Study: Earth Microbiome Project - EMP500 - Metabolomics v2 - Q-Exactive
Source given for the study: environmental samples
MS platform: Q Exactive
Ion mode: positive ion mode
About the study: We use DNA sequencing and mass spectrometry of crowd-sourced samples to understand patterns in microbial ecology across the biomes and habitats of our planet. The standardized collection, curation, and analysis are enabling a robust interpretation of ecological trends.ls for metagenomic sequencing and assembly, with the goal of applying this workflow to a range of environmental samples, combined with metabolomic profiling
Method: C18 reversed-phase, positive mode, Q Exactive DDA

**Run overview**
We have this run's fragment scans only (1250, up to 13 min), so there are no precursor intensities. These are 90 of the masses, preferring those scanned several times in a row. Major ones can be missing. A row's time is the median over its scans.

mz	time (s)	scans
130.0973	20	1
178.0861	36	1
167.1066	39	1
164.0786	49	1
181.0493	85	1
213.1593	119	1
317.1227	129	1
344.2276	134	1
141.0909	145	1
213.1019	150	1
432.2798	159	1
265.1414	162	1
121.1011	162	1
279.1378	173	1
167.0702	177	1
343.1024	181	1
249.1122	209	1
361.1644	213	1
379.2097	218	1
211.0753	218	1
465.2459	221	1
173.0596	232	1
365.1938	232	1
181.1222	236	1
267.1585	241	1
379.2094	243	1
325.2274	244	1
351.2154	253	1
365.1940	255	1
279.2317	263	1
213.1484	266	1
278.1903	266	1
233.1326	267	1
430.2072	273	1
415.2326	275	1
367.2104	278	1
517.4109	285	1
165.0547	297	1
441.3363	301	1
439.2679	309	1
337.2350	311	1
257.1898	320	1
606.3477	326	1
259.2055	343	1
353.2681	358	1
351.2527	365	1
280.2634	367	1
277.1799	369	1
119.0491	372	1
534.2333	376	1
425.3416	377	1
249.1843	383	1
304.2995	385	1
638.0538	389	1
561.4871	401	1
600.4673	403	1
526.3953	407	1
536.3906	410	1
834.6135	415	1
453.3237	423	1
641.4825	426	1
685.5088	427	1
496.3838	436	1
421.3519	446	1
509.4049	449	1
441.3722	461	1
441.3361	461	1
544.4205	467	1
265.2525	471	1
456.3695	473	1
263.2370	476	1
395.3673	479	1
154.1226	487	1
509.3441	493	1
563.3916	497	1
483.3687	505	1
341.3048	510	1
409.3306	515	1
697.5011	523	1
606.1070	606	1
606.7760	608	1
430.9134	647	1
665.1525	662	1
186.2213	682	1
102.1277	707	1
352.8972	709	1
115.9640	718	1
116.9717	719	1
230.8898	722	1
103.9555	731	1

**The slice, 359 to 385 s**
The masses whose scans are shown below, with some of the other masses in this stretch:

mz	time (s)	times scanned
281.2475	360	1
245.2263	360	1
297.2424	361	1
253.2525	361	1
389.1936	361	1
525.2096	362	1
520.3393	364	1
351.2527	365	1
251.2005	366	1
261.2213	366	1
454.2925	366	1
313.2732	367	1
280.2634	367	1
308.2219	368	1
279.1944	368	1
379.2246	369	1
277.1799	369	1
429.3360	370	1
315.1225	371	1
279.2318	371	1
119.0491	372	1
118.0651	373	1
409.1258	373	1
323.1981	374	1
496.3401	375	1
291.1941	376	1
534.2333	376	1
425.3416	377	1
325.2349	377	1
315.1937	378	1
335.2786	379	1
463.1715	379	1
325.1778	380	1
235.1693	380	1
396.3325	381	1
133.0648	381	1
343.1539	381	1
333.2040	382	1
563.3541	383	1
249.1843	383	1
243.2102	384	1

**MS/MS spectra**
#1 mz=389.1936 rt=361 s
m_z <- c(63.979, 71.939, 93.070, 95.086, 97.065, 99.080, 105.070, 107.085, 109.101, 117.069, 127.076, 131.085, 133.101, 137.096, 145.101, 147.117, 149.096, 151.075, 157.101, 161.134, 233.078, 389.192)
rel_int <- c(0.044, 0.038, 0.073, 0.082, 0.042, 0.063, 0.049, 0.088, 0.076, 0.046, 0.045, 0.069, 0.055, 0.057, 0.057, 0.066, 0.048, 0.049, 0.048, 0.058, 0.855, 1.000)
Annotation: Best ion formula, uncertain: C20H30NaO6+. Estimated probability 0.68.
Assigned peaks:
  m/z 93.070 C7H9+
  m/z 95.086 C7H11+
  m/z 97.065 C6H9O+
  m/z 99.080 C6H11O+
  m/z 105.070 C8H9+
  m/z 107.085 C8H11+
  m/z 109.101 C8H13+
  m/z 127.076 C7H11O2+
  m/z 131.085 C10H11+
  m/z 133.101 C10H13+
  m/z 137.096 C9H13O+
  m/z 145.101 C11H13+
  m/z 147.117 C11H15+
  m/z 149.096 C10H13O+
  m/z 151.075 C9H11O2+
  m/z 157.101 C12H13+
  m/z 233.078 C11H14NaO4+ (loss of C9H16O2)
  m/z 389.192 C20H30NaO6+ (precursor)

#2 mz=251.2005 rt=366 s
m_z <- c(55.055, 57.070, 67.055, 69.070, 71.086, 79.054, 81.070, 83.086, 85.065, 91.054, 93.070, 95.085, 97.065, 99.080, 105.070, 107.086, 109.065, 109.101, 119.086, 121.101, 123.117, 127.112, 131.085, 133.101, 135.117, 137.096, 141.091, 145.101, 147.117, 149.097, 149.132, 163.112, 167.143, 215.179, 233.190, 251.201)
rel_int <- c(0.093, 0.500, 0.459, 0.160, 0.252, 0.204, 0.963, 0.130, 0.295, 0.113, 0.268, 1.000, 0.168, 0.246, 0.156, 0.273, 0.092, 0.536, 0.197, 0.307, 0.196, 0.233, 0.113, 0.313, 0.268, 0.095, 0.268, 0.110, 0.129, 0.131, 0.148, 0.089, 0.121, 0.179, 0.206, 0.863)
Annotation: Ion formula C16H27O2+; adduct and structure open. Estimated probability 1.00.
Assigned peaks:
  m/z 55.055 C4H7+ (loss of C12H20O2)
  m/z 57.070 C4H9+ (loss of C12H18O2)
  m/z 67.055 C5H7+ (loss of C11H20O2)
  m/z 69.070 C5H9+ (loss of C11H18O2)
  m/z 71.086 C5H11+ (loss of C11H16O2)
  m/z 79.054 C6H7+ (loss of C10H20O2)
  m/z 81.070 C6H9+ (loss of C10H18O2)
  m/z 83.086 C6H11+ (loss of C10H16O2)
  m/z 85.065 C5H9O+ (loss of C11H18O)
  m/z 91.054 C7H7+ (loss of C9H20O2)
  m/z 93.070 C7H9+ (loss of C9H18O2)
  m/z 95.085 C7H11+ (loss of C9H16O2)
  m/z 97.065 C6H9O+ (loss of C10H18O)
  m/z 99.080 C6H11O+ (loss of C10H16O)
  m/z 105.070 C8H9+ (loss of C8H18O2)
  m/z 107.086 C8H11+ (loss of C8H16O2)
  m/z 109.065 C7H9O+ (loss of C9H18O)
  m/z 109.101 C8H13+ (loss of C8H14O2)
  m/z 119.086 C9H11+ (loss of C7H16O2)
  m/z 121.101 C9H13+ (loss of C7H14O2)
  m/z 123.117 C9H15+ (loss of C7H12O2)
  m/z 127.112 C8H15O+ (loss of C8H12O)
  m/z 131.085 C10H11+
  m/z 133.101 C10H13+ (loss of C6H14O2)
  m/z 135.117 C10H15+ (loss of C6H12O2)
  m/z 137.096 C9H13O+ (loss of C7H14O)
  m/z 141.091 C8H13O2+ (loss of C8H14)
  m/z 147.117 C11H15+ (loss of C5H12O2)
  m/z 149.097 C10H13O+ (loss of C6H14O)
  m/z 149.132 C11H17+ (loss of C5H10O2)
  m/z 163.112 C11H15O+ (loss of C5H12O)
  m/z 167.143 C11H19O+ (loss of C5H8O)
  m/z 215.179 C16H23+ (loss of 2 H2O)
  m/z 233.190 C16H25O+ (loss of H2O)
  m/z 251.201 C16H27O2+ (precursor)

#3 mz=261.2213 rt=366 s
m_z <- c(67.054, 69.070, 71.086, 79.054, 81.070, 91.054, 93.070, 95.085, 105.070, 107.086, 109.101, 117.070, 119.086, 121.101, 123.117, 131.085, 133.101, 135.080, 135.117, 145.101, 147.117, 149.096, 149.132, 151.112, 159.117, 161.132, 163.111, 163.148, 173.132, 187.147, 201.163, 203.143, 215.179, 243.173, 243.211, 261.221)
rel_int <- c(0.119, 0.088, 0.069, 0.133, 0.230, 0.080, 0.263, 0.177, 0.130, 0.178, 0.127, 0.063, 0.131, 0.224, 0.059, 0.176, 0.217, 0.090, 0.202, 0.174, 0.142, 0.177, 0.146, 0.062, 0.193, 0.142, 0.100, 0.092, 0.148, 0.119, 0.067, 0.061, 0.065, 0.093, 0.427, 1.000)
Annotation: Ion formula C18H29O+; adduct and structure open. Estimated probability 1.00. Class: Fatty Acyls.
Assigned peaks:
  m/z 67.054 C5H7+ (loss of C13H22O)
  m/z 69.070 C5H9+ (loss of C13H20O)
  m/z 71.086 C5H11+ (loss of C13H18O)
  m/z 79.054 C6H7+ (loss of C12H22O)
  m/z 81.070 C6H9+ (loss of C12H20O)
  m/z 91.054 C7H7+ (loss of C11H22O)
  m/z 93.070 C7H9+ (loss of C11H20O)
  m/z 95.085 C7H11+ (loss of C11H18O)
  m/z 105.070 C8H9+ (loss of C10H20O)
  m/z 107.086 C8H11+ (loss of C10H18O)
  m/z 109.101 C8H13+ (loss of C10H16O)
  m/z 117.070 C9H9+ (loss of C9H20O)
  m/z 119.086 C9H11+ (loss of C9H18O)
  m/z 121.101 C9H13+ (loss of C9H16O)
  m/z 123.117 C9H15+ (loss of C9H14O)
  m/z 131.085 C10H11+ (loss of C8H18O)
  m/z 133.101 C10H13+ (loss of C8H16O)
  m/z 135.080 C9H11O+ (loss of C9H18)
  m/z 135.117 C10H15+ (loss of C8H14O)
  m/z 145.101 C11H13+ (loss of C7H16O)
  m/z 147.117 C11H15+ (loss of C7H14O)
  m/z 149.096 C10H13O+ (loss of C8H16)
  m/z 149.132 C11H17+ (loss of C7H12O)
  m/z 151.112 C10H15O+ (loss of C8H14)
  m/z 159.117 C12H15+ (loss of C6H14O)
  m/z 161.132 C12H17+ (loss of C6H12O)
  m/z 163.111 C11H15O+ (loss of C7H14)
  m/z 163.148 C12H19+ (loss of C6H10O)
  m/z 173.132 C13H17+ (loss of C5H12O)
  m/z 187.147 C14H19+ (loss of C4H10O)
  m/z 201.163 C15H21+ (loss of C3H8O)
  m/z 203.143 C14H19O+ (loss of C4H10)
  m/z 215.179 C16H23+ (loss of C2H6O)
  m/z 243.211 C18H27+ (loss of H2O)
  m/z 261.221 C18H29O+ (precursor)

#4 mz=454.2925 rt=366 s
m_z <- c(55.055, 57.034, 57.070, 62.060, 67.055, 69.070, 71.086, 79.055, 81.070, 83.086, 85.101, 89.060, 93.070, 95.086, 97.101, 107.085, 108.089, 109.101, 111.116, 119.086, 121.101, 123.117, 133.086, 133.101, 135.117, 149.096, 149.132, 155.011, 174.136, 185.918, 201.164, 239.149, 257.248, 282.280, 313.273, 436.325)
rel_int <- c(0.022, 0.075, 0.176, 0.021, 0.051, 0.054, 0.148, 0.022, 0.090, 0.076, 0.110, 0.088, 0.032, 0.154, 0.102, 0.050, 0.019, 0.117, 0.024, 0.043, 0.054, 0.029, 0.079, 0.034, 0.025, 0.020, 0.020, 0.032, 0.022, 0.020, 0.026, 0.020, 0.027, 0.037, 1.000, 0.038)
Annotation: LPE 16:0, C21H44NO7P, [M+H]+; lysophosphatidylethanolamine by its class-specific fragments. The spectrum gives chain length, not branching or attachment site.
Assigned peaks:
  m/z 57.034 C3H5O+
  m/z 57.070 C4H9+
  m/z 67.055 C5H7+
  m/z 69.070 C5H9+
  m/z 71.086 C5H11+
  m/z 81.070 C6H9+
  m/z 83.086 C6H11+
  m/z 85.101 C6H13+
  m/z 89.060 C4H9O2+
  m/z 95.086 C7H11+
  m/z 97.101 C7H13+
  m/z 107.085 C8H11+
  m/z 109.101 C8H13+
  m/z 119.086 C9H11+
  m/z 121.101 C9H13+
  m/z 133.086 C6H13O3+
  m/z 313.273 C19H37O3+ (loss of C2H8NO4P)

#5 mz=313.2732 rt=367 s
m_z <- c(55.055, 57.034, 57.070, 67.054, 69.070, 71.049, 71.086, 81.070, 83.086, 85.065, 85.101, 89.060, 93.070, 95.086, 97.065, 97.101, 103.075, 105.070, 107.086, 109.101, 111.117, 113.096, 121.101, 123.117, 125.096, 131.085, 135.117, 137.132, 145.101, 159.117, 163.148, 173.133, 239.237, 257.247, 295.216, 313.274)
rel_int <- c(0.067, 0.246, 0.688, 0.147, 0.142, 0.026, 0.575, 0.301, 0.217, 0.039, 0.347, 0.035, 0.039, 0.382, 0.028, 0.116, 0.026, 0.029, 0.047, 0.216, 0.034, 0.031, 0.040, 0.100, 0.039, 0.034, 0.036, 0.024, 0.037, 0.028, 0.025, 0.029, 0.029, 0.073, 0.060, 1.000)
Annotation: Ion formula C19H37O3+; adduct and structure open. Estimated probability 1.00. Class: Glycerolipids. Possibly formed in the source.
Assigned peaks:
  m/z 55.055 C4H7+
  m/z 57.034 C3H5O+
  m/z 57.070 C4H9+
  m/z 67.054 C5H7+
  m/z 69.070 C5H9+
  m/z 71.086 C5H11+
  m/z 81.070 C6H9+
  m/z 83.086 C6H11+
  m/z 85.065 C5H9O+
  m/z 85.101 C6H13+
  m/z 93.070 C7H9+
  m/z 95.086 C7H11+
  m/z 97.065 C6H9O+
  m/z 97.101 C7H13+
  m/z 105.070 C8H9+
  m/z 107.086 C8H11+
  m/z 109.101 C8H13+
  m/z 111.117 C8H15+
  m/z 113.096 C7H13O+
  m/z 121.101 C9H13+
  m/z 123.117 C9H15+ (loss of C10H22O3)
  m/z 125.096 C8H13O+ (loss of C11H24O2)
  m/z 131.085 C10H11+
  m/z 135.117 C10H15+
  m/z 145.101 C11H13+
  m/z 159.117 C12H15+
  m/z 239.237 C16H31O+ (loss of C3H6O2)
  m/z 257.247 C16H33O2+ (loss of C3H4O)
  m/z 313.274 C19H37O3+ (precursor)

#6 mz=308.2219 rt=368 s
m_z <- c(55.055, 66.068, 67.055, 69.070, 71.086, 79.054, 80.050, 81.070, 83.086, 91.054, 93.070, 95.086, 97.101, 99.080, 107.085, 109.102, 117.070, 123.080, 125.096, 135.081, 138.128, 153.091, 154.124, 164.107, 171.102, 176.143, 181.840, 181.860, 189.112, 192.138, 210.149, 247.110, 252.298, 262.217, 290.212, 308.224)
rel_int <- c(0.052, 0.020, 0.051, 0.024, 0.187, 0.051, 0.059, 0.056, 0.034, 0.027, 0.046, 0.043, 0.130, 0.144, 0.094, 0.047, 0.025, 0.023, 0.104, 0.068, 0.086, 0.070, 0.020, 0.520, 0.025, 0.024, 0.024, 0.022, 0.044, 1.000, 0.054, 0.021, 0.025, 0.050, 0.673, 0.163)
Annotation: Ion C18H30NO3+, likely [M+H]+ of C18H29NO3; structure open. Estimated probability 0.93.
Assigned peaks:
  m/z 55.055 C4H7+
  m/z 67.055 C5H7+
  m/z 71.086 C5H11+
  m/z 79.054 C6H7+
  m/z 80.050 C5H6N+
  m/z 81.070 C6H9+
  m/z 93.070 C7H9+
  m/z 95.086 C7H11+
  m/z 97.101 C7H13+
  m/z 99.080 C6H11O+
  m/z 107.085 C8H11+
  m/z 109.102 C8H13+ (loss of C10H17NO3)
  m/z 125.096 C8H13O+ (loss of C10H17NO2)
  m/z 135.081 C9H11O+ (loss of C9H19NO2)
  m/z 138.128 C9H16N+ (loss of C9H14O3)
  m/z 153.091 C9H13O2+ (loss of C9H17NO)
  m/z 164.107 C10H14NO+ (loss of C8H16O2)
  m/z 192.138 C12H18NO+ (loss of C6H12O2)
  m/z 210.149 C12H20NO2+ (loss of C6H10O)
  m/z 262.217 C17H28NO+ (loss of CH2O2)
  m/z 290.212 C18H28NO2+ (loss of H2O)
  m/z 308.224 C18H30NO3+ (precursor)

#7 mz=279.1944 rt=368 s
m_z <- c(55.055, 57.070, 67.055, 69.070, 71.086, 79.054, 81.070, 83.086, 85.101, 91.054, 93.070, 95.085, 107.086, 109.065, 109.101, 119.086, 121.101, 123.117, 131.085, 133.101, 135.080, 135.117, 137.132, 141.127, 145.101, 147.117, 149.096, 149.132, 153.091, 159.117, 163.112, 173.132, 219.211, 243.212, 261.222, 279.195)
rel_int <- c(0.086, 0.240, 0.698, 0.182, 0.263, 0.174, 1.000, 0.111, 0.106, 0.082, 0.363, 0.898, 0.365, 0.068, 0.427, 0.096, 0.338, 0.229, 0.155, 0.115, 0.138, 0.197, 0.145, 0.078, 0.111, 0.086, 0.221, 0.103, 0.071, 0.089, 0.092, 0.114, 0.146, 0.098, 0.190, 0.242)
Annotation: Ion formula C17H27O3+; adduct and structure open. Estimated probability 0.98.
Assigned peaks:
  m/z 55.055 C4H7+
  m/z 57.070 C4H9+
  m/z 67.055 C5H7+
  m/z 69.070 C5H9+
  m/z 71.086 C5H11+
  m/z 79.054 C6H7+
  m/z 81.070 C6H9+ (loss of C11H18O3)
  m/z 83.086 C6H11+ (loss of C11H16O3)
  m/z 85.101 C6H13+ (loss of C11H14O3)
  m/z 91.054 C7H7+ (loss of C10H20O3)
  m/z 93.070 C7H9+ (loss of C10H18O3)
  m/z 95.085 C7H11+ (loss of C10H16O3)
  m/z 107.086 C8H11+ (loss of C9H16O3)
  m/z 109.065 C7H9O+ (loss of C10H18O2)
  m/z 109.101 C8H13+ (loss of C9H14O3)
  m/z 119.086 C9H11+ (loss of C8H16O3)
  m/z 121.101 C9H13+ (loss of C8H14O3)
  m/z 123.117 C9H15+ (loss of C8H12O3)
  m/z 131.085 C10H11+ (loss of C7H16O3)
  m/z 133.101 C10H13+ (loss of C7H14O3)
  m/z 135.080 C9H11O+ (loss of C8H16O2)
  m/z 135.117 C10H15+ (loss of C7H12O3)
  m/z 137.132 C10H17+ (loss of C7H10O3)
  m/z 141.127 C9H17O+ (loss of C8H10O2)
  m/z 145.101 C11H13+ (loss of C6H14O3)
  m/z 147.117 C11H15+ (loss of C6H12O3)
  m/z 149.096 C10H13O+ (loss of C7H14O2)
  m/z 149.132 C11H17+ (loss of C6H10O3)
  m/z 153.091 C9H13O2+ (loss of C8H14O)
  m/z 159.117 C12H15+ (loss of C5H12O3)
  m/z 163.112 C11H15O+ (loss of C6H12O2)
  m/z 173.132 C13H17+ (loss of C4H10O3)
  m/z 279.195 C17H27O3+ (precursor)

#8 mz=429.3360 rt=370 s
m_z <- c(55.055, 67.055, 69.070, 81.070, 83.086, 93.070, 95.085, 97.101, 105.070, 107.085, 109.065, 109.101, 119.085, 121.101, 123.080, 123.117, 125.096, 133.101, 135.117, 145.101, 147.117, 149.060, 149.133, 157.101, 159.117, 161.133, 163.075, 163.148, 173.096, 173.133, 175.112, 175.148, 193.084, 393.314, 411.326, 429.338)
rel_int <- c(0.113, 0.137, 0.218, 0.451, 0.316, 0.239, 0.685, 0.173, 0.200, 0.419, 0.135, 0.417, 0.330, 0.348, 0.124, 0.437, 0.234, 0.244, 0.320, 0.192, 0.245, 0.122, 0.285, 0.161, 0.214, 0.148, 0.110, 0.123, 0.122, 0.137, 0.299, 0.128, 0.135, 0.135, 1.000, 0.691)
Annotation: Ion formula C28H45O3+; adduct and structure open. This ion alone may not settle the call. Estimated probability 0.97.
Assigned peaks:
  m/z 55.055 C4H7+
  m/z 67.055 C5H7+
  m/z 69.070 C5H9+
  m/z 81.070 C6H9+
  m/z 83.086 C6H11+
  m/z 93.070 C7H9+
  m/z 95.085 C7H11+
  m/z 97.101 C7H13+
  m/z 105.070 C8H9+
  m/z 107.085 C8H11+
  m/z 109.065 C7H9O+
  m/z 109.101 C8H13+
  m/z 119.085 C9H11+
  m/z 121.101 C9H13+
  m/z 123.080 C8H11O+
  m/z 123.117 C9H15+
  m/z 125.096 C8H13O+
  m/z 133.101 C10H13+
  m/z 135.117 C10H15+
  m/z 145.101 C11H13+
  m/z 147.117 C11H15+
  m/z 149.060 C9H9O2+
  m/z 149.133 C11H17+
  m/z 157.101 C12H13+
  m/z 159.117 C12H15+
  m/z 161.133 C12H17+
  m/z 163.075 C10H11O2+
  m/z 163.148 C12H19+
  m/z 173.096 C12H13O+
  m/z 173.133 C13H17+
  m/z 175.112 C12H15O+
  m/z 175.148 C13H19+
  m/z 393.314 C28H41O+ (loss of 2 H2O)
  m/z 411.326 C28H43O2+ (loss of H2O)
  m/z 429.338 C28H45O3+ (precursor)

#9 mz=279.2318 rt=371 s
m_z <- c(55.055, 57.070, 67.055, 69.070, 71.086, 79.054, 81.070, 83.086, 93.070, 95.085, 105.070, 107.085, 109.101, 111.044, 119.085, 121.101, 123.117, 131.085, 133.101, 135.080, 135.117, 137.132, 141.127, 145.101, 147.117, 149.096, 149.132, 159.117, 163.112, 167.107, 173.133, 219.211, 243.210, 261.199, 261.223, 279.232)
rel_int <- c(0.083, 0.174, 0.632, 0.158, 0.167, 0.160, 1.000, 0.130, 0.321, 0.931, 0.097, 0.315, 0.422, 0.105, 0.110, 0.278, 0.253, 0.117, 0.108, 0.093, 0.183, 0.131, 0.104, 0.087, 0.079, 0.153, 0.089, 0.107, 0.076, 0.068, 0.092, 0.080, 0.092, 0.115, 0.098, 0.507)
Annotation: Ion formula C18H31O2+; adduct and structure open. Estimated probability 1.00. Class: Fatty Acyls.
Assigned peaks:
  m/z 55.055 C4H7+
  m/z 57.070 C4H9+
  m/z 67.055 C5H7+
  m/z 69.070 C5H9+
  m/z 71.086 C5H11+
  m/z 79.054 C6H7+
  m/z 81.070 C6H9+ (loss of C12H22O2)
  m/z 83.086 C6H11+ (loss of C12H20O2)
  m/z 93.070 C7H9+ (loss of C11H22O2)
  m/z 95.085 C7H11+ (loss of C11H20O2)
  m/z 105.070 C8H9+ (loss of C10H22O2)
  m/z 107.085 C8H11+ (loss of C10H20O2)
  m/z 109.101 C8H13+ (loss of C10H18O2)
  m/z 111.044 C6H7O2+ (loss of C12H24)
  m/z 119.085 C9H11+ (loss of C9H20O2)
  m/z 121.101 C9H13+ (loss of C9H18O2)
  m/z 123.117 C9H15+ (loss of C9H16O2)
  m/z 131.085 C10H11+
  m/z 133.101 C10H13+ (loss of C8H18O2)
  m/z 135.080 C9H11O+ (loss of C9H20O)
  m/z 135.117 C10H15+ (loss of C8H16O2)
  m/z 137.132 C10H17+ (loss of C8H14O2)
  m/z 141.127 C9H17O+ (loss of C9H14O)
  m/z 145.101 C11H13+
  m/z 147.117 C11H15+ (loss of C7H16O2)
  m/z 149.096 C10H13O+ (loss of C8H18O)
  m/z 149.132 C11H17+ (loss of C7H14O2)
  m/z 163.112 C11H15O+ (loss of C7H16O)
  m/z 167.107 C10H15O2+ (loss of C8H16)
  m/z 219.211 C16H27+ (loss of C2H4O2)
  m/z 243.210 C18H27+ (loss of 2 H2O)
  m/z 279.232 C18H31O2+ (precursor)

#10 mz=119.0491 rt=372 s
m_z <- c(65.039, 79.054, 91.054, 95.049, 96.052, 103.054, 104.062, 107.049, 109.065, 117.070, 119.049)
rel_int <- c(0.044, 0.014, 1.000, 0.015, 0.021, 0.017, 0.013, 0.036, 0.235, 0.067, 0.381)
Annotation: Ion formula C8H7O+; adduct and structure open. Estimated probability 1.00.
Assigned peaks:
  m/z 65.039 C5H5+ (loss of C3H2O)
  m/z 91.054 C7H7+ (loss of CO)
  m/z 119.049 C8H7O+ (precursor)

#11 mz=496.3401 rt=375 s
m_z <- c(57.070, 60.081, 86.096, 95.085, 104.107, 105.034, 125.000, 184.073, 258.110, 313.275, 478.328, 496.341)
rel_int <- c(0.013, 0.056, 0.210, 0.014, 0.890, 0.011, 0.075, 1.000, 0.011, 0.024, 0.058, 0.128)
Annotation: LPC 16:0, C24H50NO7P, [M+H]+; lysophosphatidylcholine by its class-specific fragments. The spectrum gives chain length, not branching or attachment site.
Assigned peaks:
  m/z 60.081 C3H10N+
  m/z 86.096 C5H12N+
  m/z 104.107 C5H14NO+
  m/z 125.000 C2H6O4P+
  m/z 184.073 C5H15NO4P+
  m/z 478.328 C24H49NO6P+ (loss of H2O)
  m/z 496.341 C24H51NO7P+ (precursor)

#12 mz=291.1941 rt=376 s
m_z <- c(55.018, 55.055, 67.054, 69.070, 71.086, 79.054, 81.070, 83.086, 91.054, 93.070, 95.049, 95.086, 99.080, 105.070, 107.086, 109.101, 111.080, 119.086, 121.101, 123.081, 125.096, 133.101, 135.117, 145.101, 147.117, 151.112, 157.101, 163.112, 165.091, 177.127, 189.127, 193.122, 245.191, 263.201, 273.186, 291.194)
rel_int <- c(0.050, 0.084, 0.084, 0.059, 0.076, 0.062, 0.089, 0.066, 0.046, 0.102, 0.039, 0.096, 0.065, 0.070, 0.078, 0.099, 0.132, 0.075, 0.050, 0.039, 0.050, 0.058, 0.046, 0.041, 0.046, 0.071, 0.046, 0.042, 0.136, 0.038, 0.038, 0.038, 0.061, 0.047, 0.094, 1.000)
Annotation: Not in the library, but it fragments like FA 18:4 offset by +13.9793 = +O -H2. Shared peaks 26, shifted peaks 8. Likely C18H26O3, observed as [M+H]+. Reads as CH2 oxidized to a carbonyl. Treat the relationship as a lead only.
Assigned peaks:
  m/z 55.018 C3H3O+
  m/z 55.055 C4H7+
  m/z 67.054 C5H7+
  m/z 69.070 C5H9+
  m/z 71.086 C5H11+
  m/z 79.054 C6H7+
  m/z 81.070 C6H9+
  m/z 83.086 C6H11+
  m/z 91.054 C7H7+
  m/z 93.070 C7H9+ (loss of C11H18O3)
  m/z 95.049 C6H7O+ (loss of C12H20O2)
  m/z 95.086 C7H11+ (loss of C11H16O3)
  m/z 99.080 C6H11O+ (loss of C12H16O2)
  m/z 105.070 C8H9+ (loss of C10H18O3)
  m/z 107.086 C8H11+ (loss of C10H16O3)
  m/z 109.101 C8H13+ (loss of C10H14O3)
  m/z 111.080 C7H11O+ (loss of C11H16O2)
  m/z 119.086 C9H11+ (loss of C9H16O3)
  m/z 121.101 C9H13+ (loss of C9H14O3)
  m/z 123.081 C8H11O+ (loss of C10H16O2)
  m/z 133.101 C10H13+ (loss of C8H14O3)
  m/z 135.117 C10H15+ (loss of C8H12O3)
  m/z 145.101 C11H13+ (loss of C7H14O3)
  m/z 147.117 C11H15+ (loss of C7H12O3)
  m/z 151.112 C10H15O+ (loss of C8H12O2)
  m/z 163.112 C11H15O+ (loss of C7H12O2)
  m/z 165.091 C10H13O2+ (loss of C8H14O)
  m/z 177.127 C12H17O+ (loss of C6H10O2)
  m/z 193.122 C12H17O2+ (loss of C6H10O)
  m/z 291.194 C18H27O3+ (precursor)

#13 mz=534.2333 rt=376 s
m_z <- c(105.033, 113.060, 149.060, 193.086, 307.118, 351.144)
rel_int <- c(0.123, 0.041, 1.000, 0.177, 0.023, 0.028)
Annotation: Ion C27H36NO10+, likely [M+NH4]+ of C27H32O10; structure open. Estimated probability 0.96. Class: Benzene and substituted derivatives.
Assigned peaks:
  m/z 105.033 C7H5O+
  m/z 113.060 C6H9O2+
  m/z 149.060 C9H9O2+
  m/z 193.086 C11H13O3+
Ranked candidates for C27H32O10 [M+NH4]+:
  0.20 O=C(CCCC(=O)OCCOCCOC(=O)c1ccccc1)OCCOCCOC(=O)c1ccccc1 (in silico)
  0.80 none of these

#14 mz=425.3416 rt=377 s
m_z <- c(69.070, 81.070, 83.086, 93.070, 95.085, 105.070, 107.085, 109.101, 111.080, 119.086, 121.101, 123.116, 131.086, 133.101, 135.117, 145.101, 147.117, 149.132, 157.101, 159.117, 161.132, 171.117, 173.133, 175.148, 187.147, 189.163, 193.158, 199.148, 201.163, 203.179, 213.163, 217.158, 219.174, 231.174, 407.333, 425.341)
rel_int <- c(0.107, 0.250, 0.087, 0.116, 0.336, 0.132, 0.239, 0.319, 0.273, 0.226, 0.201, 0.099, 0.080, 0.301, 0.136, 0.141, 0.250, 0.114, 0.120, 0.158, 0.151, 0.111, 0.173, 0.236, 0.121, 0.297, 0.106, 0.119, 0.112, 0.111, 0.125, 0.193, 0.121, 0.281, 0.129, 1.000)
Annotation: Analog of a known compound (CC(=CCCC(C)C1CCC2(C)C3=CCC4C(C)(C)C(=O)CCC4(C)C3CCC12C)C(=O)O); mass difference -30.0106, -CH2O. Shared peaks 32, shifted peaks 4. So [M+H]+ of C29H44O2. Treat the relationship as a lead only.
Assigned peaks:
  m/z 69.070 C5H9+
  m/z 81.070 C6H9+
  m/z 83.086 C6H11+
  m/z 93.070 C7H9+
  m/z 95.085 C7H11+
  m/z 105.070 C8H9+
  m/z 107.085 C8H11+
  m/z 109.101 C8H13+
  m/z 111.080 C7H11O+
  m/z 119.086 C9H11+
  m/z 121.101 C9H13+
  m/z 123.116 C9H15+
  m/z 131.086 C10H11+
  m/z 133.101 C10H13+
  m/z 135.117 C10H15+
  m/z 145.101 C11H13+
  m/z 147.117 C11H15+
  m/z 149.132 C11H17+
  m/z 159.117 C12H15+
  m/z 161.132 C12H17+
  m/z 171.117 C13H15+
  m/z 173.133 C13H17+
  m/z 175.148 C13H19+
  m/z 187.147 C14H19+
  m/z 189.163 C14H21+
  m/z 199.148 C15H19+
  m/z 201.163 C15H21+
  m/z 203.179 C15H23+
  m/z 217.158 C15H21O+
  m/z 219.174 C15H23O+
  m/z 425.341 C29H45O2+ (precursor)

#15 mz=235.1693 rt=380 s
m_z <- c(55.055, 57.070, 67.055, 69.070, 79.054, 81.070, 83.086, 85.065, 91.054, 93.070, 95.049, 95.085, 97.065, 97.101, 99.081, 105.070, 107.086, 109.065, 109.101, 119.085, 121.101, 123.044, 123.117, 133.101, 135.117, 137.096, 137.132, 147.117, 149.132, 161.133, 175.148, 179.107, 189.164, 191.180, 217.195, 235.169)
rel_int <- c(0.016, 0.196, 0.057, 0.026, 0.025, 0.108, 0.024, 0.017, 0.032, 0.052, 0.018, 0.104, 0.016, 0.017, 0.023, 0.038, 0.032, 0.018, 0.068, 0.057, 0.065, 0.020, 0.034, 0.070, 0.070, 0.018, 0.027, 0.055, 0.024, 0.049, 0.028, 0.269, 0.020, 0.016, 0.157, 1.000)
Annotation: Ion C15H23O2+, likely [M+H]+ of C15H22O2; structure open. Estimated probability 0.97.
Assigned peaks:
  m/z 55.055 C4H7+ (loss of C11H16O2)
  m/z 57.070 C4H9+ (loss of C11H14O2)
  m/z 67.055 C5H7+ (loss of C10H16O2)
  m/z 69.070 C5H9+ (loss of C10H14O2)
  m/z 79.054 C6H7+ (loss of C9H16O2)
  m/z 81.070 C6H9+ (loss of C9H14O2)
  m/z 83.086 C6H11+ (loss of C9H12O2)
  m/z 85.065 C5H9O+ (loss of C10H14O)
  m/z 91.054 C7H7+ (loss of C8H16O2)
  m/z 93.070 C7H9+ (loss of C8H14O2)
  m/z 95.049 C6H7O+ (loss of C9H16O)
  m/z 95.085 C7H11+ (loss of C8H12O2)
  m/z 97.065 C6H9O+ (loss of C9H14O)
  m/z 97.101 C7H13+ (loss of C8H10O2)
  m/z 99.081 C6H11O+ (loss of C9H12O)
  m/z 105.070 C8H9+ (loss of C7H14O2)
  m/z 107.086 C8H11+ (loss of C7H12O2)
  m/z 109.065 C7H9O+ (loss of C8H14O)
  m/z 109.101 C8H13+ (loss of C7H10O2)
  m/z 119.085 C9H11+ (loss of C6H12O2)
  m/z 121.101 C9H13+ (loss of C6H10O2)
  m/z 123.044 C7H7O2+ (loss of C8H16)
  m/z 123.117 C9H15+ (loss of C6H8O2)
  m/z 133.101 C10H13+ (loss of C5H10O2)
  m/z 135.117 C10H15+ (loss of C5H8O2)
  m/z 137.096 C9H13O+ (loss of C6H10O)
  m/z 137.132 C10H17+ (loss of C5H6O2)
  m/z 147.117 C11H15+ (loss of C4H8O2)
  m/z 149.132 C11H17+ (loss of C4H6O2)
  m/z 161.133 C12H17+ (loss of C3H6O2)
  m/z 175.148 C13H19+ (loss of C2H4O2)
  m/z 179.107 C11H15O2+ (loss of C4H8)
  m/z 189.164 C14H21+ (loss of CH2O2)
  m/z 191.180 C14H23+ (loss of CO2)
  m/z 235.169 C15H23O2+ (precursor)
Ranked candidates for C15H22O2 [M+H]+:
  0.22 3,5-Ditert-butyl-4-hydroxybenzaldehyde, CC(C)(C)c1cc(C=O)cc(C(C)(C)C)c1O
  0.13 3,5-Di-tert-butylsalicylaldehyde, CC(C)(C)c1cc(C=O)c(O)c(C(C)(C)C)c1
  0.04 3,5-Di-tert-butylbenzoic acid, CC(C)(C)c1cc(C(=O)O)cc(C(C)(C)C)c1
  0.61 none of these

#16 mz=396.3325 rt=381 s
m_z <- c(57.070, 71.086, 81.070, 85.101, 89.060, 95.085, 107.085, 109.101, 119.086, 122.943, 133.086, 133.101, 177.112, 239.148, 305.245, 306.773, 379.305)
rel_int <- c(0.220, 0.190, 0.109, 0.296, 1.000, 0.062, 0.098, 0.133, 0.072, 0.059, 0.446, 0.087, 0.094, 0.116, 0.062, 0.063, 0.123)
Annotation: Ion C20H46NO6+, likely [M+NH4]+ of C20H42O6; structure open. Estimated probability 0.95. Class: Organooxygen compounds.
Assigned peaks:
  m/z 57.070 C4H9+
  m/z 71.086 C5H11+
  m/z 81.070 C6H9+
  m/z 85.101 C6H13+
  m/z 89.060 C4H9O2+
  m/z 95.085 C7H11+
  m/z 107.085 C8H11+
  m/z 109.101 C8H13+
  m/z 119.086 C9H11+
  m/z 133.086 C6H13O3+
  m/z 133.101 C10H13+
  m/z 177.112 C8H17O4+
  m/z 379.305 C20H43O6+ (loss of NH3)
Ranked candidates for C20H42O6 [M+NH4]+:
  0.52 2-[2-[2-[2-(2-decoxyethoxy)ethoxy]ethoxy]ethoxy]ethanol, CCCCCCCCCCOCCOCCOCCOCCOCCO
  0.06 CCCCC(C)CCCCOCCOCCOCCOCCOCCO
  0.05 CCCCCCC(C)CCOCCOCCOCCOCCOCCO
  0.04 CC(C)CCCCCCCOCCOCCOCCOCCOCCO
  0.04 CCCCCC(C)CCCOCCOCCOCCOCCOCCO
  0.29 none of these

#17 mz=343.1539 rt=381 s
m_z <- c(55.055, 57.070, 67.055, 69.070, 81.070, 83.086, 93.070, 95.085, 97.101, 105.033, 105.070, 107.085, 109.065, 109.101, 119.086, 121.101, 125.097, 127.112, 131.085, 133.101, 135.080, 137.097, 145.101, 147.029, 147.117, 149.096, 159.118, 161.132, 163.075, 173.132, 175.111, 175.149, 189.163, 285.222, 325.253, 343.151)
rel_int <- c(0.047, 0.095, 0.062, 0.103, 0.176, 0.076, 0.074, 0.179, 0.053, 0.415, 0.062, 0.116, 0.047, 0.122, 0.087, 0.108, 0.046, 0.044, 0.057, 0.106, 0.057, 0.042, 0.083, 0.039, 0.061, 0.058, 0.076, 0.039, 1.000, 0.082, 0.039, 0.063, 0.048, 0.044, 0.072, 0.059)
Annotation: Ion formula C20H23O5+; adduct and structure open. Estimated probability 0.99.
Assigned peaks:
  m/z 55.055 C4H7+
  m/z 57.070 C4H9+
  m/z 67.055 C5H7+
  m/z 69.070 C5H9+
  m/z 81.070 C6H9+
  m/z 83.086 C6H11+
  m/z 93.070 C7H9+
  m/z 95.085 C7H11+
  m/z 97.101 C7H13+
  m/z 105.033 C7H5O+
  m/z 105.070 C8H9+
  m/z 107.085 C8H11+
  m/z 109.065 C7H9O+
  m/z 109.101 C8H13+
  m/z 119.086 C9H11+
  m/z 121.101 C9H13+
  m/z 125.097 C8H13O+
  m/z 127.112 C8H15O+
  m/z 131.085 C10H11+
  m/z 133.101 C10H13+
  m/z 135.080 C9H11O+
  m/z 137.097 C9H13O+
  m/z 145.101 C11H13+ (loss of C9H10O5)
  m/z 147.117 C11H15+ (loss of C9H8O5)
  m/z 149.096 C10H13O+ (loss of C10H10O4)
  m/z 163.075 C10H11O2+ (loss of C10H12O3)
  m/z 173.132 C13H17+ (loss of C7H6O5)
  m/z 175.149 C13H19+ (loss of C7H4O5)
  m/z 343.151 C20H23O5+ (precursor)

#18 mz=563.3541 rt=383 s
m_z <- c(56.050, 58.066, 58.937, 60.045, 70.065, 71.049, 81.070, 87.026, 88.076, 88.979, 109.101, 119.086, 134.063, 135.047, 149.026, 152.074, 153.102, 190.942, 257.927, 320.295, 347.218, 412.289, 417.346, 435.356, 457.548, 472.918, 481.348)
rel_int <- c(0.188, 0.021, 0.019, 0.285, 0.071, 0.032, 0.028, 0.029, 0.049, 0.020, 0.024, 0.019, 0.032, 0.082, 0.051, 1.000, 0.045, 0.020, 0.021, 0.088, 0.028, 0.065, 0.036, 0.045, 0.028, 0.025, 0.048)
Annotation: Low-mass fragments fit 70.065 C4H8N+, 60.045 C2H6NO+, 56.050 C3H6N+. No formula scored well. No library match.

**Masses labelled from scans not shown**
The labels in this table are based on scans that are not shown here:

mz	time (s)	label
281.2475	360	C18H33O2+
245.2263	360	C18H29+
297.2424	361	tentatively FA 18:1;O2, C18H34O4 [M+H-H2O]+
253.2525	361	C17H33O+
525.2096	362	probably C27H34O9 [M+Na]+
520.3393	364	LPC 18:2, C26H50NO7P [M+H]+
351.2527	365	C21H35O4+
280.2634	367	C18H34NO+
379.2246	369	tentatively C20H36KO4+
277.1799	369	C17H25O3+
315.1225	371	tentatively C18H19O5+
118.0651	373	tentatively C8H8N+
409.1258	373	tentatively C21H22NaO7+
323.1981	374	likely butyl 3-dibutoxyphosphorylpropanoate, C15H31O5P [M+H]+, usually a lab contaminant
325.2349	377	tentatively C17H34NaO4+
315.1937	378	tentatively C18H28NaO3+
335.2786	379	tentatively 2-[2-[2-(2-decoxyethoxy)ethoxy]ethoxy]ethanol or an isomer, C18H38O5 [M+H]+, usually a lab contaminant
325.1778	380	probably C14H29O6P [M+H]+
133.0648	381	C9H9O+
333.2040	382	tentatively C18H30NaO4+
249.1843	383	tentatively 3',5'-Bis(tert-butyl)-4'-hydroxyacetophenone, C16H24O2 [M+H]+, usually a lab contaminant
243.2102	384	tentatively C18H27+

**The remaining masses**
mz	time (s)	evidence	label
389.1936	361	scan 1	tentatively C20H30NaO6+
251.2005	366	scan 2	C16H27O2+
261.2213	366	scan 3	C18H29O+
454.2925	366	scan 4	LPE 16:0, C21H44NO7P [M+H]+
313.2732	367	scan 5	C19H37O3+
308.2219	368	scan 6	probably C18H29NO3 [M+H]+
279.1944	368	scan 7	C17H27O3+
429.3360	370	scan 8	probably C28H45O3+
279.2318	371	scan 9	C18H31O2+
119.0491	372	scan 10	C8H7O+
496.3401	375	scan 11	LPC 16:0, C24H50NO7P [M+H]+
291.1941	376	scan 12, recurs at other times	probably C18H26O3 [M+H]+ (perhaps background, or a peak's tail)
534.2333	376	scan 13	probably C27H32O10 [M+NH4]+
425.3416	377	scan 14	probably C29H44O2 [M+H]+
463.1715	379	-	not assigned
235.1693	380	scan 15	probably C15H22O2 [M+H]+
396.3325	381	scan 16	probably C20H42O6 [M+NH4]+
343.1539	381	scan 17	C20H23O5+
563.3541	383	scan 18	not assigned